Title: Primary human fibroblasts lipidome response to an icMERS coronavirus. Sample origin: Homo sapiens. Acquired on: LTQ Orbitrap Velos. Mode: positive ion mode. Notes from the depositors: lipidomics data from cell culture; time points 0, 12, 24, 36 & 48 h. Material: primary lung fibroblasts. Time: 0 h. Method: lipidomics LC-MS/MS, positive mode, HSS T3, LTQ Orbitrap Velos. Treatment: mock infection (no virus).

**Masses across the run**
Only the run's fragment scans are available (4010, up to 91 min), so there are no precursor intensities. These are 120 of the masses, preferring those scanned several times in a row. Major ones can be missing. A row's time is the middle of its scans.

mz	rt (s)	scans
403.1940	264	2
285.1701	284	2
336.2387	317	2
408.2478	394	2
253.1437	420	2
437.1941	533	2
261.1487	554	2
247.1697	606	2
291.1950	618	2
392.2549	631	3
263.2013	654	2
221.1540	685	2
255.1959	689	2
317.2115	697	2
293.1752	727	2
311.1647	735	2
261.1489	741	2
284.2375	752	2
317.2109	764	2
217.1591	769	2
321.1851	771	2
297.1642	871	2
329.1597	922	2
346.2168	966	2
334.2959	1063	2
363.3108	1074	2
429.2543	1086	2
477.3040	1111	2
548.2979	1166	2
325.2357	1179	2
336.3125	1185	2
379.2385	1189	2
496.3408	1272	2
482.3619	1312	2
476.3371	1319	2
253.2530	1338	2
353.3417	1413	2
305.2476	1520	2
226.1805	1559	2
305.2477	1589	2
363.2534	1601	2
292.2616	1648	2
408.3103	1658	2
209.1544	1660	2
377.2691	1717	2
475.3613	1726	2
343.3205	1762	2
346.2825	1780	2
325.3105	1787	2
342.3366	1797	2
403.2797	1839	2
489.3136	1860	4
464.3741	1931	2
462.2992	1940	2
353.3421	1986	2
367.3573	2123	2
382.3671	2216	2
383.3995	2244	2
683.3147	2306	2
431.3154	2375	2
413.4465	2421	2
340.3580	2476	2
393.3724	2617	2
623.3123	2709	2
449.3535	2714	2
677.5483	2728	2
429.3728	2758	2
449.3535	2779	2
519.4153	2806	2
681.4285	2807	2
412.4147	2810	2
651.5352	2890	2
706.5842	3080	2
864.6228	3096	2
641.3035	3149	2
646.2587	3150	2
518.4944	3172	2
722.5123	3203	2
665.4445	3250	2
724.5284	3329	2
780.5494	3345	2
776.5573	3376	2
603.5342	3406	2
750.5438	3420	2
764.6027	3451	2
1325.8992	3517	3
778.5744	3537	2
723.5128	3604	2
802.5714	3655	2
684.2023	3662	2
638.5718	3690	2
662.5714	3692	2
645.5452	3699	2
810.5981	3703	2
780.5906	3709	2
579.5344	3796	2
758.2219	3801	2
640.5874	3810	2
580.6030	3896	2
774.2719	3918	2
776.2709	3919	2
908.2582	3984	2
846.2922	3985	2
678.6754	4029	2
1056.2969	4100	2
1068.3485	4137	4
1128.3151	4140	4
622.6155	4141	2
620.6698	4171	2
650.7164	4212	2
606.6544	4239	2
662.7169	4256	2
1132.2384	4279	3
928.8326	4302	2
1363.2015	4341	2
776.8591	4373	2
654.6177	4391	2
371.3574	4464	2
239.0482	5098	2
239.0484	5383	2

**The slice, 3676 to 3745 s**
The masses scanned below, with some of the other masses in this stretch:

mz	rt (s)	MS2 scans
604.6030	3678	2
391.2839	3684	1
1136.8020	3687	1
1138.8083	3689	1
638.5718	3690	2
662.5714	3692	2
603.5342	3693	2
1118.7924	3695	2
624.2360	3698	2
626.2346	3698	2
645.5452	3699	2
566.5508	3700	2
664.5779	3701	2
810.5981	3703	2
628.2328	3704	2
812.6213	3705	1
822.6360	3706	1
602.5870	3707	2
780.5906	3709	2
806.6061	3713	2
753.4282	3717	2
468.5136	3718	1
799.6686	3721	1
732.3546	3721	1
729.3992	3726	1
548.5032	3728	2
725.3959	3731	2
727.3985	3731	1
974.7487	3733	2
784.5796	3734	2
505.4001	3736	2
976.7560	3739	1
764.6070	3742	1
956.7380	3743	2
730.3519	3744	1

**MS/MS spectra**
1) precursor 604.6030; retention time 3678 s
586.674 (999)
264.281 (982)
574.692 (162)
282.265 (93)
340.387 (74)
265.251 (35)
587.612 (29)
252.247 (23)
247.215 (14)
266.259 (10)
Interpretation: Best ion formula, uncertain: C40H78NO2+. This scan alone may not settle the call. Much of the strong signal is not assigned to this ion.

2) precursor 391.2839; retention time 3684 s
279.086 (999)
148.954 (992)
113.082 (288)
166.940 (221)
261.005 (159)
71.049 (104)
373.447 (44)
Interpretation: Best ion formula, uncertain: C24H39O4+. This scan alone may not settle the call. Much of the strong signal is not assigned to this ion.

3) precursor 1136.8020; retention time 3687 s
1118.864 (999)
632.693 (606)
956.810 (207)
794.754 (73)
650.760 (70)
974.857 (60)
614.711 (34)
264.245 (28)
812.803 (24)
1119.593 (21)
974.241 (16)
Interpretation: Best ion formula, uncertain: C60H114NO18+. This ion alone may not settle the call. Much of the strong signal is not assigned to this ion.

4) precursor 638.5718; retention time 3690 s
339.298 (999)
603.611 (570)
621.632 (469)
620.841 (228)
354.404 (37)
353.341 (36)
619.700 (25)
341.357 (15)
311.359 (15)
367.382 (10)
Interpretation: Best ion formula, uncertain: C39H76NO5+. This scan alone may not settle the call. Much of the strong signal is not assigned to this ion.

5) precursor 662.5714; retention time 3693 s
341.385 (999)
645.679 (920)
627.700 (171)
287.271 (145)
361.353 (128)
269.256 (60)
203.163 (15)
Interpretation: Best ion formula, uncertain: C41H76NO5+. This scan alone may not settle the call. Much of the strong signal is not assigned to this ion.

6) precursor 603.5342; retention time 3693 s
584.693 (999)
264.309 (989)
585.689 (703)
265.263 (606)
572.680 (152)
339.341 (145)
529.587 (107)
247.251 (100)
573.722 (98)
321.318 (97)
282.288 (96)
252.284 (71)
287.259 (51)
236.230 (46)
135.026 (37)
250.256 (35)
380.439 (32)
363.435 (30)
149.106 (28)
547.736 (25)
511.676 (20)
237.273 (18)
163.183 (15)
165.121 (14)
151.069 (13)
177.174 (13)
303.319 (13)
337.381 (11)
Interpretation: Best ion formula, uncertain: C39H71O4+. This scan alone may not settle the call. Much of the strong signal is not assigned to this ion.

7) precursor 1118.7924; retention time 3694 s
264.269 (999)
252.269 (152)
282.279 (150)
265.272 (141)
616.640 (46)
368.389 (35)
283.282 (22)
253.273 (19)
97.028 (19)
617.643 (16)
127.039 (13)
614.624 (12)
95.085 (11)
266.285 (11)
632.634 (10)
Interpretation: Tentatively CCCCCCCCCCCCCC=CC(O)C(COC1OC(CO)C(OC2OC(CO)C(OC3OC(CO)C(O)C(O)C3O)C(O)C2O)C(O)C1O)NC(=O)CCCCCCCCCCCCCCCCCCCCCCC or a related isomer (C60H113NO18, [M+H-H2O]+). (p = 0.53). Likely class: Sphingolipids.
Peak assignments: 616.640: C42H82NO+; 282.279: C18H36NO+; 264.269: C18H34N+; 252.269: C17H34N+
Ranked candidates for C60H113NO18 [M+H-H2O]+: CCCCCCCCCCCCCC=CC(O)C(COC1OC(CO)C(OC2OC(CO)C(OC3OC(CO)C(O)C(O)C3O)C(O)C2O)C(O)C1O)NC(=O)CCCCCCCCCCCCCCCCCCCCCCC, p=0.25; CCCCCCCCCCCCCC=CC(O)C(COC1OC(CO)C(O)C(OC2OC(CO)C(O)C(O)C2O)C1OC1OC(CO)C(O)C(O)C1O)NC(=O)CCCCCCCCCCCCCCCCCCCCCCC, p=0.07; CCCCCCCCCCCCCC=CC(O)C(COC1OC(COC2OC(CO)C(OC3OC(CO)C(O)C(O)C3O)C(O)C2O)C(O)C(O)C1O)NC(=O)CCCCCCCCCCCCCCCCCCCCCCC, p=0.06; iGb3Cer d18:1/24:0, CCCCCCCCCCCCCC=CC(O)C(COC1OC(CO)C(OC2OC(CO)C(O)C(OC3OC(CO)C(O)C(O)C3O)C2O)C(O)C1O)NC(=O)CCCCCCCCCCCCCCCCCCCCCCC, p=0.06; not listed, p=0.56

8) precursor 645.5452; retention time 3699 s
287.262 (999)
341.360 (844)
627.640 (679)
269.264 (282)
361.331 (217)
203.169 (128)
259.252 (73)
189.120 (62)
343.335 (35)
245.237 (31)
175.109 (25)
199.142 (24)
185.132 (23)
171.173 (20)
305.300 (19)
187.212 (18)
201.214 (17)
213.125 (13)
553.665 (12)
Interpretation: The ion is C41H73O5+. This scan alone may not settle the call. Much of the strong signal is not assigned to this ion.

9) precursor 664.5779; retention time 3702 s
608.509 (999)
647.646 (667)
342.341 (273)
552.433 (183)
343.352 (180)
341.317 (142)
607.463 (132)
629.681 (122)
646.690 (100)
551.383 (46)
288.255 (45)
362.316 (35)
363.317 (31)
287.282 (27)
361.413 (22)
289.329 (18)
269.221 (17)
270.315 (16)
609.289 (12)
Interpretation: Best ion formula, uncertain: C41H76NO5+. The selected precursor is its M+2 isotope peak.

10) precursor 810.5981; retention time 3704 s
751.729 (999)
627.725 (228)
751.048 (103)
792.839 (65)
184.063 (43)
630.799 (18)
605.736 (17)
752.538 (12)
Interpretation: Best ion formula, uncertain: C46H85NO8P+. This scan alone may not settle the call. Much of the strong signal is not assigned to this ion.

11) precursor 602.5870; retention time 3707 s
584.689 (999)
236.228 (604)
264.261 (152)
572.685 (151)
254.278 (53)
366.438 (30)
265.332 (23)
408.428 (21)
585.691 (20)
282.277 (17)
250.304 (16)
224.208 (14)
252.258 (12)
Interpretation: Best ion formula, uncertain: C40H76NO2+. This scan alone may not settle the call. Much of the strong signal is not assigned to this ion.

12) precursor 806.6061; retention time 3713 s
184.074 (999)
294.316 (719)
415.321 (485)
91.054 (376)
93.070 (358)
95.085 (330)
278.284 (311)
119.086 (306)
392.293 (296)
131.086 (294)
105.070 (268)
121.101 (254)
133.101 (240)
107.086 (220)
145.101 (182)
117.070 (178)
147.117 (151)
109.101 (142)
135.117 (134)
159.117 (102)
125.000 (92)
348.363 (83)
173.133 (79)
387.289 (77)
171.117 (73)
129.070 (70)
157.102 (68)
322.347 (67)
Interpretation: Best ion formula, uncertain: C47H85NO7P+. (p = 0.69).
Peak assignments: 415.321: C27H43O3+; 387.289: C25H39O3+; 348.363: C24H46N+; 322.347: C22H44N+; 294.316: C20H40N+; 278.284: C19H36N+; 184.074: C5H15NO4P+; 173.133: C13H17+; 171.117: C13H15+; 159.117: C12H15+; 157.102: C12H13+; 147.117: C11H15+; 145.101: C11H13+; 135.117: C10H15+; 133.101: C10H13+; 131.086: C10H11+; 129.070: C10H9+; 125.000: C2H6O4P+; 121.101: C9H13+; 119.086: C9H11+; 117.070: C9H9+; 109.101: C8H13+; 107.086: C8H11+; 105.070: C8H9+; 95.085: C7H11+; 93.070: C7H9+; 91.054: C7H7+

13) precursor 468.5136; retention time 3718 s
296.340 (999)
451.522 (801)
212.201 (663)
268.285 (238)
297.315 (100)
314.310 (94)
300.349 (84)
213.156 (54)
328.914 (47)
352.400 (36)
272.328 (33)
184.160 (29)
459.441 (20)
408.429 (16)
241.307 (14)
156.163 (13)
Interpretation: Best ion formula, uncertain: C31H66NO+. This scan alone may not settle the call. Much of the strong signal is not assigned to this ion.

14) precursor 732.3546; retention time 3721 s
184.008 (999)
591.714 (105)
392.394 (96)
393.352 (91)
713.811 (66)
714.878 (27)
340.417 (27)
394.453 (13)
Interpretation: Tentative formulas, best first: C45H50NO8+ 0.16. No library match.

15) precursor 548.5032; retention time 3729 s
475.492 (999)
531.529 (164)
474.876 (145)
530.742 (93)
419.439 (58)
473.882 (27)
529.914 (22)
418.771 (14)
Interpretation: Best ion formula, uncertain: C35H66NO3+. This scan alone may not settle the call.

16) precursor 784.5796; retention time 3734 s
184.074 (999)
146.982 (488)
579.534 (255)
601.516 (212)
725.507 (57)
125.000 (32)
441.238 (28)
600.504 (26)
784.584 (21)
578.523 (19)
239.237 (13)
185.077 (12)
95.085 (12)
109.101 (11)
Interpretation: Best ion formula, uncertain: C42H84NNaO8P+. (p = 0.63). Likely class: Glycerophospholipids.
Peak assignments: 784.584: precursor; 725.507: C39H75NaO8P+ loss of C3H9N; 146.982: C2H5NaO4P+

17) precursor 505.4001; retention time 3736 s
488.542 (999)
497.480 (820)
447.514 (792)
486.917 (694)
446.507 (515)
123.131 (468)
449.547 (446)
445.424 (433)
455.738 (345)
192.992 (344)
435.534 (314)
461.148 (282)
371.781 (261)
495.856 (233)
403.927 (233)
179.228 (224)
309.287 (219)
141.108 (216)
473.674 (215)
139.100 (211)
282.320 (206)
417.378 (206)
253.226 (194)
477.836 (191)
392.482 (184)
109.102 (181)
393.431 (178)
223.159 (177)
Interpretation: Best ion formula, uncertain: C30H53N2O4+. This scan alone may not settle the call. Much of the strong signal is not assigned to this ion.

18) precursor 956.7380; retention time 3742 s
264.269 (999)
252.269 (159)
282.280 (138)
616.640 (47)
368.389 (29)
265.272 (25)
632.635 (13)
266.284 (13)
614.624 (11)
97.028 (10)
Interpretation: Tentatively the lipid Hex2Cer 42:1;O2 (C54H103NO13, [M+H-H2O]+). (p = 0.67).
Peak assignments: 616.640: C42H82NO+; 282.280: C18H36NO+; 264.269: C18H34N+; 252.269: C17H34N+

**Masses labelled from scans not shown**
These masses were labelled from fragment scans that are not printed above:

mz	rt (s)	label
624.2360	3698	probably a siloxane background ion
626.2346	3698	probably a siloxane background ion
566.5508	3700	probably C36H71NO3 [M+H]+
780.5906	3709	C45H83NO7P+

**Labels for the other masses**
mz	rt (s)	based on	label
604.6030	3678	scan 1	tentatively C40H78NO2+ (the spectrum may be mixed)
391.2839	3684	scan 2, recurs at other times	tentatively C24H39O4+ (the spectrum may be mixed) (perhaps background, or a peak's tail)
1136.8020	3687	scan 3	tentatively C60H114NO18+ (the spectrum may be mixed)
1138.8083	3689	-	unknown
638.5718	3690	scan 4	tentatively C39H76NO5+ (the spectrum may be mixed)
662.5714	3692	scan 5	tentatively C41H76NO5+ (the spectrum may be mixed)
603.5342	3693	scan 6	tentatively C39H71O4+ (the spectrum may be mixed)
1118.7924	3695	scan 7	tentatively CCCCCCCCCCCCCC=CC(O)C(COC1OC(CO)C(OC2OC(CO)C(OC3OC(CO)C(O)C(O)C3O)C(O)C2O)C(O)C1O)NC(=O)CCCCCCCCCCCCCCCCCCCCCCC or an isomer, C60H113NO18 [M+H-H2O]+
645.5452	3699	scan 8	probably C41H73O5+ (the spectrum may be mixed)
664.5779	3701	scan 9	perhaps an isotope peak of C41H76NO5+
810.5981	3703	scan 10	tentatively C46H85NO8P+ (the spectrum may be mixed)
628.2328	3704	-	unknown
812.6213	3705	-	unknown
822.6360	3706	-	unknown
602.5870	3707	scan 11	tentatively C40H76NO2+ (the spectrum may be mixed)
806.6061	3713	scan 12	tentatively C47H85NO7P+
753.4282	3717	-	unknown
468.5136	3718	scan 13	tentatively C31H66NO+ (the spectrum may be mixed)
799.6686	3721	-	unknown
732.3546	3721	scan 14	unknown
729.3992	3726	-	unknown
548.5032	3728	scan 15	tentatively C35H66NO3+
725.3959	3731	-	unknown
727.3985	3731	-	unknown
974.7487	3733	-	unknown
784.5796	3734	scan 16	tentatively C42H84NNaO8P+
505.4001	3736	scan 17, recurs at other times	tentatively C30H53N2O4+ (the spectrum may be mixed) (perhaps background, or a peak's tail)
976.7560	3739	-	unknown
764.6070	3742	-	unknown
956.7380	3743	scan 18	tentatively Hex2Cer 42:1;O2, C54H103NO13 [M+H-H2O]+
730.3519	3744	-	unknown